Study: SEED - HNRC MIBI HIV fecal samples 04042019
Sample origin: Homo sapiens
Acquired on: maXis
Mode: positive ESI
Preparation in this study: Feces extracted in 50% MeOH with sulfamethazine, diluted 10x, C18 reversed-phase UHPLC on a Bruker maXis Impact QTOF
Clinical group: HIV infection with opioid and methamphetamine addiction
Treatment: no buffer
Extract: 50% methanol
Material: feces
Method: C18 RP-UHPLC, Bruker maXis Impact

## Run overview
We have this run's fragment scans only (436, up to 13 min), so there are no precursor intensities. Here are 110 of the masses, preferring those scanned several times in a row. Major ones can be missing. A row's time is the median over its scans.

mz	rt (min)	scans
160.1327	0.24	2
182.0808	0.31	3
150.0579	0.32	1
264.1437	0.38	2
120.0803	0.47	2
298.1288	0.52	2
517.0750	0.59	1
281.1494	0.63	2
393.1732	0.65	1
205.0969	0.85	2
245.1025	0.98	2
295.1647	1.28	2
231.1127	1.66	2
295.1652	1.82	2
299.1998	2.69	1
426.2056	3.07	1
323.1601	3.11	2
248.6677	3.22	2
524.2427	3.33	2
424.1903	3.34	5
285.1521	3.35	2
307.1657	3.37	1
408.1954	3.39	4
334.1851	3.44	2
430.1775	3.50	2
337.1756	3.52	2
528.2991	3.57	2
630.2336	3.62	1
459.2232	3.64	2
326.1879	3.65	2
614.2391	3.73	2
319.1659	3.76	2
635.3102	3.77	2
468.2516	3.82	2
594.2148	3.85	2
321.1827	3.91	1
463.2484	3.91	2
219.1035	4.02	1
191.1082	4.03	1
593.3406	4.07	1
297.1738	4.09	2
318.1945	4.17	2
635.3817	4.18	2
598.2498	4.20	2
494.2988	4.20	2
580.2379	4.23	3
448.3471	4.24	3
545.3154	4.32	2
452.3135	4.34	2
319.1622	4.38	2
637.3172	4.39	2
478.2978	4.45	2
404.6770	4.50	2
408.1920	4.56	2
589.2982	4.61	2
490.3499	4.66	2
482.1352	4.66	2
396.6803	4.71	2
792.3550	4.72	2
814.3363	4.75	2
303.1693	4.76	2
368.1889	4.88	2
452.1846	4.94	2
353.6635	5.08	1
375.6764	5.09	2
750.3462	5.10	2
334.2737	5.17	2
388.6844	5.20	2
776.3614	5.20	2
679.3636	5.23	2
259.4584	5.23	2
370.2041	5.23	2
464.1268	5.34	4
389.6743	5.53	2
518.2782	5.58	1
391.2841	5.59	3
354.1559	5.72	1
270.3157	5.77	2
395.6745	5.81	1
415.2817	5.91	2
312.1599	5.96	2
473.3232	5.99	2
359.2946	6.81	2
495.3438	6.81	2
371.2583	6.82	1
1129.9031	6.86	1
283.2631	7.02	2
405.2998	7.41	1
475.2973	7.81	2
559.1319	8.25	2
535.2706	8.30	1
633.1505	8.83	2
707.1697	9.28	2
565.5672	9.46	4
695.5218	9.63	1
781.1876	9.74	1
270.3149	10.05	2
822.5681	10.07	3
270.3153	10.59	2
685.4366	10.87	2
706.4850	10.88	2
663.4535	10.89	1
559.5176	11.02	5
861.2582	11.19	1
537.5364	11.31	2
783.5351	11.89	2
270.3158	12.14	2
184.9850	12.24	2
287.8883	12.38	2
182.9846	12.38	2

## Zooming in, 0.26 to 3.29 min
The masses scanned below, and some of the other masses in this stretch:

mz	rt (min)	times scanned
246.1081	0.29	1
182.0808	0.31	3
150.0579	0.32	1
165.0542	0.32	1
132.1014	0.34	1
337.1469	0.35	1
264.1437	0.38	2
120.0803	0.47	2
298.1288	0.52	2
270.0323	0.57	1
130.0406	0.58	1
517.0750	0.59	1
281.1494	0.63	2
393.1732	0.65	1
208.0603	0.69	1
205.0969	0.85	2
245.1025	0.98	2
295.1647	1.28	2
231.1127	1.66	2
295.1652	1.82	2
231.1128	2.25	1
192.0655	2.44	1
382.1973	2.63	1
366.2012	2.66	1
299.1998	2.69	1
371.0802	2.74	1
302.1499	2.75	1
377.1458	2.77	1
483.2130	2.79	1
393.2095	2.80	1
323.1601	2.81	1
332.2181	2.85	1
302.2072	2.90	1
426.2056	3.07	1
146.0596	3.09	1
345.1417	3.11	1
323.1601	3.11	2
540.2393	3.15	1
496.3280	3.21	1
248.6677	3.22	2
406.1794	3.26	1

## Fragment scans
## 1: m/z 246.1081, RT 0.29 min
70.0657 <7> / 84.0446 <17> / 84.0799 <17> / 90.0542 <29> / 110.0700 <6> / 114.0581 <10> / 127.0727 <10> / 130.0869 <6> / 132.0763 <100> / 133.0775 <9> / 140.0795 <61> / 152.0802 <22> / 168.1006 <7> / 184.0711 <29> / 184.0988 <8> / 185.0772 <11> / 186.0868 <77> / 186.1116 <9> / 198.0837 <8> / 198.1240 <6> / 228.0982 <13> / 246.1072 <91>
Best ion formula, uncertain: C9H16N3O5+. Estimated probability 0.54.
Structure candidates for C9H15N3O5 [M+H]+, most likely first: CN(CC(=O)O)C(=N)NCCCC(=O)C(=O)O (in silico): 0.18; something else: 0.82
Peak assignments: 246.1072: C9H16N3O5+ precursor; 186.0868: C7H12N3O3+ (loss of C2H4O2); 184.0711: C7H10N3O3+ (loss of C2H6O2); 132.0763: C4H10N3O2+; 110.0700: C5H8N3+; 90.0542: C3H8NO2+; 84.0799: C5H10N+; 84.0446: C4H6NO+; 70.0657: C4H8N+

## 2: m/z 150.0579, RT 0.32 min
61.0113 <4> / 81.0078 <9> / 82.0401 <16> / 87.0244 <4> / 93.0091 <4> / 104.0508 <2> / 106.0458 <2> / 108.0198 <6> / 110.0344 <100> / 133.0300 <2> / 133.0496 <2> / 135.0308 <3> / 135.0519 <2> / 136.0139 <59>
Best ion formula, uncertain: C5H12NO2S+. Much of the strong signal is not assigned to this ion.

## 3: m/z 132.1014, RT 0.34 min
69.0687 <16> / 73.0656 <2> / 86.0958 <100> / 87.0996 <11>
[M+H]+ of C6H13NO2; a weak lead is Leucine, CC(C)CC(N)C(=O)O or something close to it. Estimated probability 0.62. Likely class: Carboxylic acids and derivatives.
Peak assignments: 86.0958: C5H12N+ (loss of CH2O2); 69.0687: C5H9+ (loss of CH5NO2)

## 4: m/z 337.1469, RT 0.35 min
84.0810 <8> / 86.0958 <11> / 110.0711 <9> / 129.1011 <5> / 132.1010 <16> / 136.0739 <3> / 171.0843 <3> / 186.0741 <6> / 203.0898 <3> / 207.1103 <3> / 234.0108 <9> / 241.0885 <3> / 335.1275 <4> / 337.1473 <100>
Low-mass fragments fit 110.0711 C5H8N3+, 86.0958 C5H12N+, 84.0810 C5H10N+. Possible markers: 110.0711 (histidine immonium), 86.0958 (leucine or isoleucine immonium), 84.0810 (lysine or pipecolate immonium).

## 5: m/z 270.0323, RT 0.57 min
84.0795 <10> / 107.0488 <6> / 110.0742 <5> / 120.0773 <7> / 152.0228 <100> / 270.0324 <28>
Tentatively Emtricitabine, Nc1nc(=O)n(C2CSC(CO)O2)cc1F (C8H10FN3O3S, [M+Na]+). A better scan would help confirm this. Estimated probability 0.59.
Structure candidates for C8H10FN3O3S [M+Na]+, most likely first: Emtricitabine, Nc1nc(=O)n(C2CSC(CO)O2)cc1F: 0.59; Nc1nc(=O)n(C2(CO)OCCS2)cc1F: 0.05; something else: 0.36
Peak assignments: 270.0324: C8H10FN3NaO3S+ precursor; 152.0228: C4H4FN3NaO+; 107.0488: C7H7O+; 84.0795: C5H10N+

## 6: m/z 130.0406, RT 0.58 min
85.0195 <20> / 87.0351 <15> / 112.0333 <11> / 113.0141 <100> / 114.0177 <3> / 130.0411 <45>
[M+H]+ of C4H4FN3O, probably 5-Fluorocytosine, Nc1[nH]c(=O)ncc1F. Estimated probability 0.74.
Structure candidates for C4H4FN3O [M+H]+, most likely first: 5-Fluorocytosine, Nc1[nH]c(=O)ncc1F: 0.74; something else: 0.26
Peak assignments: 130.0411: C4H5FN3O+ precursor; 113.0141: C4H2FN2O+ (loss of NH3); 87.0351: C3H4FN2+ (loss of HNCO); 85.0195: C3H2FN2+ (loss of CH3NO)

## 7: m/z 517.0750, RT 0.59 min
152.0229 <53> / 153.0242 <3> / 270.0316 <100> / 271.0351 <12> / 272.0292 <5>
Comes out with scan 5, and the two masses fit one molecule, C8H10FN3O3S, as [M+Na]+ there and [2M+Na]+ here. So this ion is probably C16H20F2N6NaO6S2+.

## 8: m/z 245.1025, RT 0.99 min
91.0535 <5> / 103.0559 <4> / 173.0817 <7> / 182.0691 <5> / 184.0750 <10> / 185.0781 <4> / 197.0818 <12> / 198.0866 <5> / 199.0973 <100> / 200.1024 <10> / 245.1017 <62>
Tentative formulas, best first: C12H13N4O2+, score 0.35. Precursor loses CH2O2 to 199.0973.

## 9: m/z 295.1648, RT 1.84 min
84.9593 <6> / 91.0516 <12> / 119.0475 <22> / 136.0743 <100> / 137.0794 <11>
Likely formula C15H22N2O4 ([M+H]+, ion C15H23N2O4+). A better scan would help confirm this. Estimated probability 0.82.
Peak assignments: 136.0743: C8H10NO+

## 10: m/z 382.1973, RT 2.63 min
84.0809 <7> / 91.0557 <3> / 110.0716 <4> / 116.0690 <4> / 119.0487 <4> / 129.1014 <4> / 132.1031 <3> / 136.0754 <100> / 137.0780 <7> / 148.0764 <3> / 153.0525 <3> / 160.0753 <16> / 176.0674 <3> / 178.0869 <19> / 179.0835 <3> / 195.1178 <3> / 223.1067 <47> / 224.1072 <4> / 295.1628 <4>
Likely formula C18H27N3O6 ([M+H]+, ion C18H28N3O6+). Estimated probability 0.97.
Structure candidates for C18H27N3O6 [M+H]+, most likely first: Ser-Tyr-Leu, CC(C)CC(NC(=O)C(Cc1ccc(O)cc1)NC(=O)C(N)CO)C(=O)O: 0.08; Ser-Tyr-Ile, CCC(C)C(NC(=O)C(Cc1ccc(O)cc1)NC(=O)C(N)CO)C(=O)O: 0.07; Tyr-Ser-Leu, CC(C)CC(NC(=O)C(CO)NC(=O)C(N)Cc1ccc(O)cc1)C(=O)O: 0.03; something else: 0.82
Peak assignments: 295.1628: C15H23N2O4+ (loss of C3H5NO2); 223.1067: C11H15N2O3+; 160.0753: C10H10NO+; 136.0754: C8H10NO+; 129.1014: C6H13N2O+; 119.0487: C8H7O+; 110.0716: C5H8N3+; 84.0809: C5H10N+

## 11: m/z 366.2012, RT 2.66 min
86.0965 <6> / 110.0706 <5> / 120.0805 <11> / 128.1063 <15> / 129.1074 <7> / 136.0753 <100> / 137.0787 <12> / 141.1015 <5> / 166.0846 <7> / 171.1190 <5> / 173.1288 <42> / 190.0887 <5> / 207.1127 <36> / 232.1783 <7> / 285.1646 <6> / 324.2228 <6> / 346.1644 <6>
Likely formula C18H27N3O5 ([M+H]+, ion C18H28N3O5+). Estimated probability 0.96.
Structure candidates for C18H27N3O5 [M+H]+, most likely first: Ala-Tyr-Leu, CC(C)CC(NC(=O)C(Cc1ccc(O)cc1)NC(=O)C(C)N)C(=O)O: 0.05; Ala-Tyr-Ile, CCC(C)C(NC(=O)C(Cc1ccc(O)cc1)NC(=O)C(C)N)C(=O)O: 0.04; Tyr-Ala-Leu, CC(C)CC(NC(=O)C(C)NC(=O)C(N)Cc1ccc(O)cc1)C(=O)O: 0.04; something else: 0.87
Peak assignments: 207.1127: C11H15N2O2+; 166.0846: C9H12NO2+; 141.1015: C7H13N2O+; 136.0753: C8H10NO+; 128.1063: C7H14NO+; 120.0805: C8H10N+; 110.0706: C5H8N3+; 86.0965: C5H12N+

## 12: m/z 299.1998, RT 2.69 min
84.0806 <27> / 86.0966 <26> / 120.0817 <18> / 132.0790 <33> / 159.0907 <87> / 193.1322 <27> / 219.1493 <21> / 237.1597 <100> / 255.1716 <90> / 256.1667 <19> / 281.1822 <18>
Low-mass fragments fit 86.0966 C5H12N+, 84.0806 C5H10N+. Possible markers: 86.0966 (leucine or isoleucine immonium), 84.0806 (lysine or pipecolate immonium).

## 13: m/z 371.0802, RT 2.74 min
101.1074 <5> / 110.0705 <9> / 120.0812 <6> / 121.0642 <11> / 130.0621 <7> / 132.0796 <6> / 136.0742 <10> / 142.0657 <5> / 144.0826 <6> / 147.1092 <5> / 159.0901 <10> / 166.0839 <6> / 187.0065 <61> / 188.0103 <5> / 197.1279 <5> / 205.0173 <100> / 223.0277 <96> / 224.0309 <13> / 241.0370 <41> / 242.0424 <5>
Low-mass fragments fit 132.0796 C9H10N+, 121.0642 C8H9O+, 110.0705 C5H8N3+.

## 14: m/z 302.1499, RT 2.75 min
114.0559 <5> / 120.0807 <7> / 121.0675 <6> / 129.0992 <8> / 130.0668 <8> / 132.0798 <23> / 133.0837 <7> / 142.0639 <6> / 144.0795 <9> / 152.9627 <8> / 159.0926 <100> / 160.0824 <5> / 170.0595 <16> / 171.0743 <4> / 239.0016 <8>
Best ion formula, uncertain: C16H20N3O3+. A better scan would help confirm this.

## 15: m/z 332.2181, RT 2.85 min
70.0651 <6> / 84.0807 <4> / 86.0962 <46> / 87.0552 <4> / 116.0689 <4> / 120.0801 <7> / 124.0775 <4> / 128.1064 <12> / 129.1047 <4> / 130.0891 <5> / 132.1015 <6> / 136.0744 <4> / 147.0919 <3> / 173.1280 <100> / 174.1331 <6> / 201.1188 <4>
Likely formula C15H29N3O5 ([M+H]+, ion C15H30N3O5+). Estimated probability 0.97. Likely class: Carboxylic acids and derivatives.
Structure candidates for C15H29N3O5 [M+H]+, most likely first: Ser-Ile-Ile, CCC(C)C(NC(=O)C(NC(=O)C(N)CO)C(C)CC)C(=O)O: 0.16; Ser-Ile-Leu, CCC(C)C(NC(=O)C(N)CO)C(=O)NC(CC(C)C)C(=O)O: 0.10; Ser-Leu-Leu, CC(C)CC(NC(=O)C(CC(C)C)NC(=O)C(N)CO)C(=O)O: 0.04; Ser-Leu-Ile, CCC(C)C(NC(=O)C(CC(C)C)NC(=O)C(N)CO)C(=O)O: 0.04; something else: 0.66
Peak assignments: 173.1280: C8H17N2O2+; 132.1015: C6H14NO2+; 128.1064: C7H14NO+; 120.0801: C8H10N+; 86.0962: C5H12N+; 70.0651: C4H8N+

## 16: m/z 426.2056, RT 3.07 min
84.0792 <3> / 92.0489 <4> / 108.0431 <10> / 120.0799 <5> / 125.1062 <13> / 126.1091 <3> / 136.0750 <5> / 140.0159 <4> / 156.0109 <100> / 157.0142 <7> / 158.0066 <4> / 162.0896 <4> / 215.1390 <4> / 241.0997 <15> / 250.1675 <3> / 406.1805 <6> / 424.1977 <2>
Low-mass fragments fit 136.0750 C8H10NO+, 125.1062 C7H13N2+, 120.0799 C8H10N+.

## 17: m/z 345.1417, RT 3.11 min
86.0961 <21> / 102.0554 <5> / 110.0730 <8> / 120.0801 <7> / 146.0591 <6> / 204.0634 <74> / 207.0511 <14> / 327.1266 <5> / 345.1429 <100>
Low-mass fragments fit 120.0801 C8H10N+, 86.0961 C5H12N+. Possible markers: 86.0961 (leucine or isoleucine immonium).

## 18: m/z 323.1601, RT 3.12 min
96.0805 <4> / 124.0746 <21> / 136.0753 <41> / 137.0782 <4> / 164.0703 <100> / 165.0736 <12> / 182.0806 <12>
Best ion formula, uncertain: C16H23N2O5+. Estimated probability 0.51.
Peak assignments: 182.0806: C9H12NO3+; 164.0703: C9H10NO2+; 136.0753: C8H10NO+; 124.0746: C7H10NO+

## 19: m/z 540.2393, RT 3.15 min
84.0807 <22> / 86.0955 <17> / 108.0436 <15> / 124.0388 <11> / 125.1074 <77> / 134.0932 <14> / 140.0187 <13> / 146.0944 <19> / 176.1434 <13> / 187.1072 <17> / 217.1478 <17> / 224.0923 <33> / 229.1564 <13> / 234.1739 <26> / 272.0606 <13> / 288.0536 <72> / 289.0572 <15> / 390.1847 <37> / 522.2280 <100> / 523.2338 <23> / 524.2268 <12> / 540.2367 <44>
Precursor loses H2O to 522.2280. Low-mass fragments fit 125.1074 C7H13N2+, 124.0388 C6H6NO2+, 86.0955 C5H12N+, 84.0807 C5H10N+. Possible markers: 86.0955 (leucine or isoleucine immonium), 84.0807 (lysine or pipecolate immonium).

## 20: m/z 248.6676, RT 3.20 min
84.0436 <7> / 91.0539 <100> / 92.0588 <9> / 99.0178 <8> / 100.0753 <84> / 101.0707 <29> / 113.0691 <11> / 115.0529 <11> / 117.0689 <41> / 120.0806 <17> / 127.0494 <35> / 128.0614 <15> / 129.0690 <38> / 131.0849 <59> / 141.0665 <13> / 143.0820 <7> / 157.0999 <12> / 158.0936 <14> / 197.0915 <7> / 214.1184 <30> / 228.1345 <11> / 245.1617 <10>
No confident match or formula.

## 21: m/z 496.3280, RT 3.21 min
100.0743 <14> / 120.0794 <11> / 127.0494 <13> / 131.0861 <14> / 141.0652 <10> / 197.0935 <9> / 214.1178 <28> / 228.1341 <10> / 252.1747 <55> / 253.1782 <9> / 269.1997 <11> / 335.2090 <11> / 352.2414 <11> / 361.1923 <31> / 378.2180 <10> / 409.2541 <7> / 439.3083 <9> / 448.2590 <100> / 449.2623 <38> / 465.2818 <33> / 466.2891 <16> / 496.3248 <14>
Best ion formula, uncertain: C28H42N5O3+.

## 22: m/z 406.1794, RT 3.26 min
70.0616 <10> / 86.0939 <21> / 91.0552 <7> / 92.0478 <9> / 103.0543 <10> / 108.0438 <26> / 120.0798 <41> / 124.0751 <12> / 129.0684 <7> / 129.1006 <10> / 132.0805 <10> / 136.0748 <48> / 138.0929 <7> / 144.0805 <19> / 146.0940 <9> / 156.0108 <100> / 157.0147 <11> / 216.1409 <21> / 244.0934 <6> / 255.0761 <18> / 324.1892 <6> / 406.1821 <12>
Best ion formula, uncertain: C20H28N3O4S+. Estimated probability 0.64.
Peak assignments: 406.1821: C20H28N3O4S+ precursor; 324.1892: C16H26N3O4+ (loss of C4H2S); 255.0761: C14H11N2O3+; 216.1409: C11H22NOS+; 156.0108: C6H6NO2S+; 144.0805: C10H10N+; 136.0748: C8H10NO+; 132.0805: C9H10N+; 129.0684: C10H9+; 124.0751: C7H10NO+; 120.0798: C8H10N+; 108.0438: C6H6NO+; 103.0543: C8H7+

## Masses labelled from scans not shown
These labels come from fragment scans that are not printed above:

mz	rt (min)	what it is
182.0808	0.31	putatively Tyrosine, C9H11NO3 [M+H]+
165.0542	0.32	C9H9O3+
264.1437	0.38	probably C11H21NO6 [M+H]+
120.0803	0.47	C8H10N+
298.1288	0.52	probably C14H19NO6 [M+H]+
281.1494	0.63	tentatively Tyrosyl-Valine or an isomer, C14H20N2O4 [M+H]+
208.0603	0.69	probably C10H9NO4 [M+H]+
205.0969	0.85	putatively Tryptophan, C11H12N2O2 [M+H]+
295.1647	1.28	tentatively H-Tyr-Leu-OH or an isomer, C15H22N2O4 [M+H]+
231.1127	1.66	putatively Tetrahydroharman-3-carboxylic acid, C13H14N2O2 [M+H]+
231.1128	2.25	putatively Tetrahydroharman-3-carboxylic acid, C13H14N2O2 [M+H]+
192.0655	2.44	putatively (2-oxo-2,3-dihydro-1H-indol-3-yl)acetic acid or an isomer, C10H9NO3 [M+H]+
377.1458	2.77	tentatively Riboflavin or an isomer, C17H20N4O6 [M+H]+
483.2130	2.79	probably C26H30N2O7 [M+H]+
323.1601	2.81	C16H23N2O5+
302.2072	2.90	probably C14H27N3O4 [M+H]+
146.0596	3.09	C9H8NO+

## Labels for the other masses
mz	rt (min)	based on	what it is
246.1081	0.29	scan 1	tentatively C9H16N3O5+
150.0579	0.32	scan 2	tentatively C5H12NO2S+ (the spectrum may be mixed)
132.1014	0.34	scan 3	tentatively Leucine or an isomer, C6H13NO2 [M+H]+
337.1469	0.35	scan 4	not assigned
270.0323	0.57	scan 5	tentatively Emtricitabine, C8H10FN3O3S [M+Na]+
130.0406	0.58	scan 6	likely 5-Fluorocytosine, C4H4FN3O [M+H]+
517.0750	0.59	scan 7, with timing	probably [2M+Na]+ of the molecule that gives 270.0323 (tentatively Emtricitabine)
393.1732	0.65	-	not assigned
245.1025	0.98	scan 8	not assigned
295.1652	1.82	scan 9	probably C15H22N2O4 [M+H]+
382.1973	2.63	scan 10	probably C18H27N3O6 [M+H]+
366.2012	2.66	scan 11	probably C18H27N3O5 [M+H]+
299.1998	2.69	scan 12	not assigned
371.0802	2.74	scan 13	not assigned
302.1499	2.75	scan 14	tentatively C16H20N3O3+
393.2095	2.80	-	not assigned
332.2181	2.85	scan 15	probably C15H29N3O5 [M+H]+
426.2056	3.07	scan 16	not assigned
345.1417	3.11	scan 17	not assigned
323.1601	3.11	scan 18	tentatively C16H23N2O5+
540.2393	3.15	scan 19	not assigned
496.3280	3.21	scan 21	tentatively C28H42N5O3+
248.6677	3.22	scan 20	not assigned
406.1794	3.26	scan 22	tentatively C20H28N3O4S+

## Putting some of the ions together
- At 0.57 min, 2 masses probably come from one molecule, tentatively Emtricitabine (C8H10FN3O3S): 270.0323 [M+Na]+ and 517.0750 [2M+Na]+.